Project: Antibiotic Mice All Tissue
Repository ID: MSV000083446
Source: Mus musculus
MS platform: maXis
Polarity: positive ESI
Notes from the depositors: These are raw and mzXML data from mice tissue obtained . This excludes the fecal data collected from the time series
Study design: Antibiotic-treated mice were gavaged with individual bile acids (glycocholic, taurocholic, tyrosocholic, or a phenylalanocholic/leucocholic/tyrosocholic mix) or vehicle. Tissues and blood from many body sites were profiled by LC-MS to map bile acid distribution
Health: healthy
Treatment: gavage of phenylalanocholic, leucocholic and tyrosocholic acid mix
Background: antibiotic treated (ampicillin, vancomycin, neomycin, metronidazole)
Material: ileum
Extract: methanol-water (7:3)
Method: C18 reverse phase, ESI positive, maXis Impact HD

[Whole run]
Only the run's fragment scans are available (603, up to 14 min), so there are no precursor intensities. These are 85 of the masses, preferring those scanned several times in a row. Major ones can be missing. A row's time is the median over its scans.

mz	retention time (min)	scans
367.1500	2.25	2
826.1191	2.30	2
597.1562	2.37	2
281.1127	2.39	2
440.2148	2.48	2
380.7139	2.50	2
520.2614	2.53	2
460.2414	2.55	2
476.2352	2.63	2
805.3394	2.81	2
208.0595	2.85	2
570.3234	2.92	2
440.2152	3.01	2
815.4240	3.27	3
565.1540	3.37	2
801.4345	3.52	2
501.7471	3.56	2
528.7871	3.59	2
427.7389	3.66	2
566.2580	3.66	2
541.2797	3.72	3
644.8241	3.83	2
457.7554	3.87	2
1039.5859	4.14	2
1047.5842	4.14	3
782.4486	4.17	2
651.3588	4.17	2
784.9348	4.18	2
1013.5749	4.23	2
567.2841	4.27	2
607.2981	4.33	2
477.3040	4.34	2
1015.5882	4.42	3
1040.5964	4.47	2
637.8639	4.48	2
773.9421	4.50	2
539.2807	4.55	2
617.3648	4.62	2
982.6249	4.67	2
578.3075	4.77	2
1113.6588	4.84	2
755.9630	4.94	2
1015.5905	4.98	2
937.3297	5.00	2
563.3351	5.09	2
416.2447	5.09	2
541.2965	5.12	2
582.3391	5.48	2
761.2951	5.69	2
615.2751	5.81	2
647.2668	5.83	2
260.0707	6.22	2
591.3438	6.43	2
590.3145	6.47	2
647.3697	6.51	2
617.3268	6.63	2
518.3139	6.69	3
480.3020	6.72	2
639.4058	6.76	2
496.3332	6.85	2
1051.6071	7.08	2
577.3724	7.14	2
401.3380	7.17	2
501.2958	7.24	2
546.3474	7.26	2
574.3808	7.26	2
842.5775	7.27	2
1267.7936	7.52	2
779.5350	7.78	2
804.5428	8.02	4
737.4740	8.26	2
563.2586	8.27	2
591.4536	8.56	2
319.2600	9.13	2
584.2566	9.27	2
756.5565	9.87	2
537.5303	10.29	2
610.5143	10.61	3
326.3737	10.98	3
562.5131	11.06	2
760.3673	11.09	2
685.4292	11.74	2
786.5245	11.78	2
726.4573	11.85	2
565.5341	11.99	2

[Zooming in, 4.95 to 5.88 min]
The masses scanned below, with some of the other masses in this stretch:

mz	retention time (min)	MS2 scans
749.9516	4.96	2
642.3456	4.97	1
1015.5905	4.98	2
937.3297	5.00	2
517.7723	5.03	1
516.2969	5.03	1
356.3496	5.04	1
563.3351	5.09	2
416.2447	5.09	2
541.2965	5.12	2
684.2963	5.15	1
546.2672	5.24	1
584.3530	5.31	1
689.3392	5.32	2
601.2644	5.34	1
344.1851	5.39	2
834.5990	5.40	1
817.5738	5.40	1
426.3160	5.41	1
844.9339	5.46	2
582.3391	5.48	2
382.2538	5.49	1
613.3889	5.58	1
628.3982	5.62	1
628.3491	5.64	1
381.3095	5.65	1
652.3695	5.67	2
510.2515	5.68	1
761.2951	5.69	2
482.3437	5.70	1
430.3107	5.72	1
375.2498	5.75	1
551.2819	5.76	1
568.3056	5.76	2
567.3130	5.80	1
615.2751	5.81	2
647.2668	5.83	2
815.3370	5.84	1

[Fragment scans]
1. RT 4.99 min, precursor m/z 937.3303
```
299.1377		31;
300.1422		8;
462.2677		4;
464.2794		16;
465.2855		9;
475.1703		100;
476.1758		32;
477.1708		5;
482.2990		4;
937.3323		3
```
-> [M+H]+ of C45H52N4O18; a weak lead is Bilirubin diglucuronide, C=CC1=C(C)C(=Cc2[nH]c(Cc3[nH]c(C=C4NC(=O)C(C)=C4C=C)c(C)c3CCC(=O)OC3OC(C(=O)O)C(O)C(O)C3O)c(CCC(=O)OC3OC(C(=O)O)C(O)C(O)C3O)c2C)NC1=O or something close to it. (p = 0.52). Class: Tetrapyrroles and derivatives.
Ranked candidates for C45H52N4O18 [M+H]+:
- Bilirubin diglucuronide, C=CC1=C(C)C(=Cc2[nH]c(Cc3[nH]c(C=C4NC(=O)C(C)=C4C=C)c(C)c3CCC(=O)OC3OC(C(=O)O)C(O)C(O)C3O)c(CCC(=O)OC3OC(C(=O)O)C(O)C(O)C3O)c2C)NC1=O: 30%
- C=CC1=C(C)C(OC(=O)C2OC(O)C(O)C(O)C2O)=NC1=Cc1[nH]c(Cc2[nH]c(C=C3N=C(OC(=O)C4OC(O)C(O)C(O)C4O)C(C=C)=C3C)c(C)c2CCC(=O)O)c(CCC(=O)O)c1C: 4%
- none of these: 66%

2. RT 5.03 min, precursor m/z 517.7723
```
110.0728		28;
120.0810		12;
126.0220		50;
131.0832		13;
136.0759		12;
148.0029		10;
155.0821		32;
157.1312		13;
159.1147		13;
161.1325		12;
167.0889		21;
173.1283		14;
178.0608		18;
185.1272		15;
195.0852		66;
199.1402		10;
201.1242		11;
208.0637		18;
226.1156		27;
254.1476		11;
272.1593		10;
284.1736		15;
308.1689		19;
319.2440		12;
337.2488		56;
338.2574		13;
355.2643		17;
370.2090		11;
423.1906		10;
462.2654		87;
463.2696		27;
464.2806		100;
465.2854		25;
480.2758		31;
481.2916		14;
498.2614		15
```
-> Small ions: 161.1325 C12H17+, 120.0810 C8H10N+.

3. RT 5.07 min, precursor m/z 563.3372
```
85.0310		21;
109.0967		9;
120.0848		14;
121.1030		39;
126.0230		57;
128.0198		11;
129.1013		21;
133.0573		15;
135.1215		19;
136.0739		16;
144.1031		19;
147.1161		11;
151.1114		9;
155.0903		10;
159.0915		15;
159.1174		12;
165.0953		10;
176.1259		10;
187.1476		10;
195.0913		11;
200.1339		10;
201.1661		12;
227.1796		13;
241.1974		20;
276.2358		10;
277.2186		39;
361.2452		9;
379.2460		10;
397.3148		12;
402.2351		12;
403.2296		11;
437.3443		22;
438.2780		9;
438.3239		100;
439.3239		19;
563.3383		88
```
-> Ion formula probably C27H51N2O8S+. A better scan would help confirm this. (p = 0.69).
Ranked candidates for C27H50N2O8S [M+H]+:
- C[N+](C)(C)CC(CC(=O)[O-])OC(=O)CCCCCCCC=CCCCCCCCC(=O)NCCS(=O)(=O)O (in silico): 11%
- none of these: 89%

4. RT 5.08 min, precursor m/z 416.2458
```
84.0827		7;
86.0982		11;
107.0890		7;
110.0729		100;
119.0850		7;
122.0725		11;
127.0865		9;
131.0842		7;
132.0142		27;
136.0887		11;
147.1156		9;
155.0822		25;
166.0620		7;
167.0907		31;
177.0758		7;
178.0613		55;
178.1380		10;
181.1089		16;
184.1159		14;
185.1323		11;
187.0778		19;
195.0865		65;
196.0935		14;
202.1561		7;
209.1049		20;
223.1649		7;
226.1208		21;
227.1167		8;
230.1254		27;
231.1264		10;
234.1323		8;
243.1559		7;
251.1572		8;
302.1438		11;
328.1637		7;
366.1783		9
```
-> Small ions: 119.0850 C9H11+.

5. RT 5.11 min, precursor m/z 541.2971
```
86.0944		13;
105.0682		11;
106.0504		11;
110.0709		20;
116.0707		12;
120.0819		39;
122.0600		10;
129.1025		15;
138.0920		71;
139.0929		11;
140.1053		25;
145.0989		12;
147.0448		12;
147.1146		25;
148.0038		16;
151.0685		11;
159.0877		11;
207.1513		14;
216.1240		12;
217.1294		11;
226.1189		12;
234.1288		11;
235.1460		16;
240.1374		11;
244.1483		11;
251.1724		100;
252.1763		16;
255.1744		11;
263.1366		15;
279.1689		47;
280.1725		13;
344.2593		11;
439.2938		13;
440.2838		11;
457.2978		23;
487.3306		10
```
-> Ion formula probably C29H41N4O6+. A better scan would help confirm this. (p = 0.63)

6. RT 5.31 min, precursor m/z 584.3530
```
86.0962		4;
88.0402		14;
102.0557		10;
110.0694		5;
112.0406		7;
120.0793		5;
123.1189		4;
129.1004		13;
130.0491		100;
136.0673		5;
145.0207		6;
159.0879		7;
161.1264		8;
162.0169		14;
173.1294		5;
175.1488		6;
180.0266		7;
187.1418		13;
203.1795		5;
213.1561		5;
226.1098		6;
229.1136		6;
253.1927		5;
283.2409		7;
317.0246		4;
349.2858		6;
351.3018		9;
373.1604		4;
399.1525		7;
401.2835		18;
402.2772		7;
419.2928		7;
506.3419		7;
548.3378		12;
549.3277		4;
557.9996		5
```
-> Small ions: 102.0557 C4H8NO2+, 88.0402 C3H6NO2+.

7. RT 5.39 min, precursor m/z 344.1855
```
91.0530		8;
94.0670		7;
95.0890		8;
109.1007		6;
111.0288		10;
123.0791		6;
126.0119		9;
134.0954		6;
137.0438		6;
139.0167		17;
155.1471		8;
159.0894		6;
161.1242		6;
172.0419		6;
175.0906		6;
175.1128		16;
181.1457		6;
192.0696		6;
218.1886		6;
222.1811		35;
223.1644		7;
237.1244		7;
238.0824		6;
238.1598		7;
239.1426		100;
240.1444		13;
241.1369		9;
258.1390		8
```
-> Ion formula probably C20H26NO4+. (p = 0.86)

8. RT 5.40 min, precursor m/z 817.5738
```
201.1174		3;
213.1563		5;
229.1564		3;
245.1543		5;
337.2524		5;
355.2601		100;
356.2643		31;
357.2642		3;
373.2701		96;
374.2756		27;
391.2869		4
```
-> Ion formula probably C48H81O10+. (p = 0.72)

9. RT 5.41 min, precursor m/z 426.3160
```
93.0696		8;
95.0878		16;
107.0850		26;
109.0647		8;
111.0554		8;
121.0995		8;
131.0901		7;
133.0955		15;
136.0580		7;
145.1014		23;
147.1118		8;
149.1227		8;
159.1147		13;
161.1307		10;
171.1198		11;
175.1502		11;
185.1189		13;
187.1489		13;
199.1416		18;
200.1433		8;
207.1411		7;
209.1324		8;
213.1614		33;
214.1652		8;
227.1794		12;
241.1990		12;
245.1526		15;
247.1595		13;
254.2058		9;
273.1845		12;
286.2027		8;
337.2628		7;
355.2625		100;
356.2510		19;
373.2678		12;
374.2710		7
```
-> Small ions: 147.1118 C6H15N2O2+, 145.1014 C11H13+, 111.0554 C5H7N2O+, 107.0850 C8H11+, 93.0696 C7H9+.

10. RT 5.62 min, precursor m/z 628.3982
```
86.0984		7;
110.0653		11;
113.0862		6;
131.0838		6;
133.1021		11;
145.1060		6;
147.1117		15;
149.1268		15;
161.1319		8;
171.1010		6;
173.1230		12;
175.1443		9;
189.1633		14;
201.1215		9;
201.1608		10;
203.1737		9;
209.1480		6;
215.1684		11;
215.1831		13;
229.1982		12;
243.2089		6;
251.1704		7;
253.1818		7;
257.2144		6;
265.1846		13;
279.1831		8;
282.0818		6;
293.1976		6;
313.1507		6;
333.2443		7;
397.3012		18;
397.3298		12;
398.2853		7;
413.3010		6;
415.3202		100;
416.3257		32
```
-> Small ions: 161.1319 C12H17+, 147.1117 C6H15N2O2+, 133.1021 C10H13+.

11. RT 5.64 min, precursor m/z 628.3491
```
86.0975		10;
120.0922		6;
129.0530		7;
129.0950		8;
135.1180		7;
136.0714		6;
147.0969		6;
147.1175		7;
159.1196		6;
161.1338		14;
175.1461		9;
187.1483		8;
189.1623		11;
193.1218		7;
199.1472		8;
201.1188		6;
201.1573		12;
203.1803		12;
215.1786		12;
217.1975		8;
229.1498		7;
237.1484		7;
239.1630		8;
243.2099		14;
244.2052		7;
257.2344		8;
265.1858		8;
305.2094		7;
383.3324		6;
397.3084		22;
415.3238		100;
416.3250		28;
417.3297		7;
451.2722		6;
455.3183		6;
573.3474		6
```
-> Small ions: 147.1175 C11H15+.

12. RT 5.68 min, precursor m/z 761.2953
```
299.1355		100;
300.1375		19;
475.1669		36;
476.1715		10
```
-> [M+H]+ of C39H44N4O12; a weak lead is Bilirubin glucuronide, C=CC1=C(C)C(=Cc2[nH]c(Cc3[nH]c(C=C4NC(=O)C(C)=C4C=C)c(C)c3CCC(=O)O)c(CCC(=O)OC3OC(C(=O)O)C(O)C(O)C3O)c2C)NC1=O or something close to it. (p = 0.53). Class: Tetrapyrroles and derivatives.
Ranked candidates for C39H44N4O12 [M+H]+:
- Bilirubin glucuronide, C=CC1=C(C)C(=Cc2[nH]c(Cc3[nH]c(C=C4NC(=O)C(C)=C4C=C)c(C)c3CCC(=O)O)c(CCC(=O)OC3OC(C(=O)O)C(O)C(O)C3O)c2C)NC1=O: 23%
- mono(glucosyluronic acid)bilirubin, C=CC1=C(C)C(=Cc2[nH]c(Cc3[nH]c(C=C4NC(=O)C(C)=C4C=C)c(C)c3CCC(=O)OC3OC(C(=O)O)C(O)C(O)C3O)c(CCC(=O)O)c2C)NC1=O: 21%
- C=CC1=C(C)C(=Cc2[nH]c(Cc3[nH]c(C=C4NC(=O)C(C)=C4C=C)c(C)c3CCC(=O)O)c(CCC(=O)OC3C(O)C(O)OC(C(=O)O)C3O)c2C)NC1=O: 3%
- C=CC1=C(C)C(=Cc2[nH]c(Cc3[nH]c(C=C4NC(=O)C(C)=C4C=C)c(C)c3CCC(=O)O)c(CCC(=O)OC3C(O)OC(C(=O)O)C(O)C3O)c2C)NC1=O: 3%
- none of these: 50%

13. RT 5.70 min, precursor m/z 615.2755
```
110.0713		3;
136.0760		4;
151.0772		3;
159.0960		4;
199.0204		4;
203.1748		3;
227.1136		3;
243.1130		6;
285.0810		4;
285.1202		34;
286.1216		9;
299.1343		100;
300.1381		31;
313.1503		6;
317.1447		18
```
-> Ion formula probably C34H39N4O7+. (p = 0.62)

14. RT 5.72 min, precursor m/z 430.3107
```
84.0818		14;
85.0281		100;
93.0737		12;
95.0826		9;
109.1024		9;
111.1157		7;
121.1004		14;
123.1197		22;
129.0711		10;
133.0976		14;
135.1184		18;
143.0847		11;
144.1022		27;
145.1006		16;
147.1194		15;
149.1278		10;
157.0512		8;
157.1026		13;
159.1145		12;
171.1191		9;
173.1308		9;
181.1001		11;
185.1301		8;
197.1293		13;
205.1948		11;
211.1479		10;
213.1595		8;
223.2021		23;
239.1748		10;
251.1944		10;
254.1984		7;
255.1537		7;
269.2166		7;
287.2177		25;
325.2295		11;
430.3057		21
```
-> Small ions: 145.1006 C11H13+, 144.1022 C7H14NO2+, 143.0847 C11H11+, 85.0281 C4H5O2+, 84.0818 C5H10N+.

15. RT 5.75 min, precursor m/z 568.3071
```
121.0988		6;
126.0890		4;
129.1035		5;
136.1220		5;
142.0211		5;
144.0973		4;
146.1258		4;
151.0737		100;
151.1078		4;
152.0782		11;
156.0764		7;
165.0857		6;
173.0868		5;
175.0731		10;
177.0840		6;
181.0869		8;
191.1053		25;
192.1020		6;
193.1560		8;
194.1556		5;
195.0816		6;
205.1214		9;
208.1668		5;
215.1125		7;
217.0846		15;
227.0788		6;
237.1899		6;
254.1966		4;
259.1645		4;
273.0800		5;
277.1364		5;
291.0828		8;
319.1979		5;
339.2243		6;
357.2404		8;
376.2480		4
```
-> Ion formula probably C29H46NO10+. A better scan would help confirm this. Some main peaks are unassigned, so the spectrum may be mixed.

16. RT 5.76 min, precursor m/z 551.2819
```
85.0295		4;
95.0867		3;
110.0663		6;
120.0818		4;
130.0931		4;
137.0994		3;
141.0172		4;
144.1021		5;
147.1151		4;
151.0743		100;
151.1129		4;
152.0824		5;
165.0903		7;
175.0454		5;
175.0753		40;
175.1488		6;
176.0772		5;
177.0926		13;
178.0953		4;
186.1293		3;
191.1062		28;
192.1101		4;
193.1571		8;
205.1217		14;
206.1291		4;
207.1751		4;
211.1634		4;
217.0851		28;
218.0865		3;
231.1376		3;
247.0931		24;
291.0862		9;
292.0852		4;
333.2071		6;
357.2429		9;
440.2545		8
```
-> Ion formula probably C29H43O10+. A better scan would help confirm this. (p = 0.80)

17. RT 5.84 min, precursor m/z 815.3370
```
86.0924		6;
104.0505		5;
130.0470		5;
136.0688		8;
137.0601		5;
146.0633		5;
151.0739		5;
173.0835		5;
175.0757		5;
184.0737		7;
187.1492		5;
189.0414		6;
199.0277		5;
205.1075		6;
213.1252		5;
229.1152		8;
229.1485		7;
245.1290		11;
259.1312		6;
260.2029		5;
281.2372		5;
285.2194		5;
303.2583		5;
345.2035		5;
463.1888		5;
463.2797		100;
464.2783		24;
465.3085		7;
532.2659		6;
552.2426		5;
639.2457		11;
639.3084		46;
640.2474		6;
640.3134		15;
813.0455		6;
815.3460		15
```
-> Neutral losses: C6H8O6 to 639.3084. Small ions: 104.0505 C7H6N+.

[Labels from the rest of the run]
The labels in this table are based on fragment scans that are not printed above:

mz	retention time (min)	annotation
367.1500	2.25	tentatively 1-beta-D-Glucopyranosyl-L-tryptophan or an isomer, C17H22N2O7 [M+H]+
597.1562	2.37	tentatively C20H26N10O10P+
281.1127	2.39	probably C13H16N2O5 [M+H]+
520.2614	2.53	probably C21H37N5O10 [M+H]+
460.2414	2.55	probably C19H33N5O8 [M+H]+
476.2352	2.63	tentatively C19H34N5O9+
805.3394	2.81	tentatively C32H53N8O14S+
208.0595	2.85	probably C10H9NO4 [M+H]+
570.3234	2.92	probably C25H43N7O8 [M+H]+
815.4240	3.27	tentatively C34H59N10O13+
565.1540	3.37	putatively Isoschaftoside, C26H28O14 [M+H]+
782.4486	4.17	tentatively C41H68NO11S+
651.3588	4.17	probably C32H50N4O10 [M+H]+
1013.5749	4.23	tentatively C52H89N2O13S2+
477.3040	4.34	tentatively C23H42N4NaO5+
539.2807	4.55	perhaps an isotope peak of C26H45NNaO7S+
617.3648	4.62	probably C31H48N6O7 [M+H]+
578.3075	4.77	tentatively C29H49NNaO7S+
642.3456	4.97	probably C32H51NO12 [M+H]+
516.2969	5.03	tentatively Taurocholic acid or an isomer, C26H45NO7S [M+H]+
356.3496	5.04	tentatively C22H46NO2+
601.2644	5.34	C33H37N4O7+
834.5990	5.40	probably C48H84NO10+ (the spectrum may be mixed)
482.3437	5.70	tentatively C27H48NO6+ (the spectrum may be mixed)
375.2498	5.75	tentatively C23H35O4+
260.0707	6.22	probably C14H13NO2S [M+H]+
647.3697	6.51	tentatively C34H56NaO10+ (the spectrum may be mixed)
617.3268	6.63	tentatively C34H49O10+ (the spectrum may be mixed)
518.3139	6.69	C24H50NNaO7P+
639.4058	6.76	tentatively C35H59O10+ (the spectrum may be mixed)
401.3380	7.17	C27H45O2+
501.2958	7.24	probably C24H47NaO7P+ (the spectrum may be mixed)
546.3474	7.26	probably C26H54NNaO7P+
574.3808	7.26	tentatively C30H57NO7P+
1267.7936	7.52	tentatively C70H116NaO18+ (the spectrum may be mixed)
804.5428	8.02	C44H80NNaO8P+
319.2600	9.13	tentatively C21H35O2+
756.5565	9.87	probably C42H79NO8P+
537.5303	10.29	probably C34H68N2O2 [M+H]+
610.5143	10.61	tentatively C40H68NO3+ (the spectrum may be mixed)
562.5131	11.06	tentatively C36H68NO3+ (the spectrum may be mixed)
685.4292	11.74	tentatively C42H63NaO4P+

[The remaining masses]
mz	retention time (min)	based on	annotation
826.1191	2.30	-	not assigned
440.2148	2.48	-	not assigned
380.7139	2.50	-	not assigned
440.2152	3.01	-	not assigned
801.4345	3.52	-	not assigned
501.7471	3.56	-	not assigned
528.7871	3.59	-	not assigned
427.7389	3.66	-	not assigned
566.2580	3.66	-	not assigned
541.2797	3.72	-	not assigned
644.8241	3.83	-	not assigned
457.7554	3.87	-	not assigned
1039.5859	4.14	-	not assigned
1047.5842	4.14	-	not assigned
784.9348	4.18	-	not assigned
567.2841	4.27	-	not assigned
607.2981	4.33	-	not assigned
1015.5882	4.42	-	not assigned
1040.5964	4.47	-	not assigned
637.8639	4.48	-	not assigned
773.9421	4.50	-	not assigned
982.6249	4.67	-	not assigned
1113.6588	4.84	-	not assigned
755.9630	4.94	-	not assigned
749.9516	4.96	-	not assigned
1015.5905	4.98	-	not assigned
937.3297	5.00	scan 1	tentatively Bilirubin diglucuronide or an isomer, C45H52N4O18 [M+H]+
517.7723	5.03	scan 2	not assigned
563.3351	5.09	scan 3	tentatively C27H51N2O8S+
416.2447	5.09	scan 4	not assigned
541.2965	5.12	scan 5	tentatively C29H41N4O6+
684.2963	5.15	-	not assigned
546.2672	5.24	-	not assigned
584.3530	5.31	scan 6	not assigned
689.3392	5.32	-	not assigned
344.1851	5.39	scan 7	tentatively C20H26NO4+
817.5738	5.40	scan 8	tentatively C48H81O10+
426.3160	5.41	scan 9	not assigned
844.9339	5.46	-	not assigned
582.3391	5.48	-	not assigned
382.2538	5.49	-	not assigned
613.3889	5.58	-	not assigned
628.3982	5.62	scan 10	not assigned
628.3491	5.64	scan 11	not assigned
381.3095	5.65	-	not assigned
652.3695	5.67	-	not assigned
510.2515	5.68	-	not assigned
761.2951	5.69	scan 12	tentatively Bilirubin glucuronide or an isomer, C39H44N4O12 [M+H]+
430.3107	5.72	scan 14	not assigned
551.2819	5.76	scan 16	tentatively C29H43O10+
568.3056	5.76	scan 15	tentatively C29H46NO10+ (the spectrum may be mixed)
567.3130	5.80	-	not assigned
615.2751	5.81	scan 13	tentatively C34H39N4O7+
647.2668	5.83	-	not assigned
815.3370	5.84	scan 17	not assigned
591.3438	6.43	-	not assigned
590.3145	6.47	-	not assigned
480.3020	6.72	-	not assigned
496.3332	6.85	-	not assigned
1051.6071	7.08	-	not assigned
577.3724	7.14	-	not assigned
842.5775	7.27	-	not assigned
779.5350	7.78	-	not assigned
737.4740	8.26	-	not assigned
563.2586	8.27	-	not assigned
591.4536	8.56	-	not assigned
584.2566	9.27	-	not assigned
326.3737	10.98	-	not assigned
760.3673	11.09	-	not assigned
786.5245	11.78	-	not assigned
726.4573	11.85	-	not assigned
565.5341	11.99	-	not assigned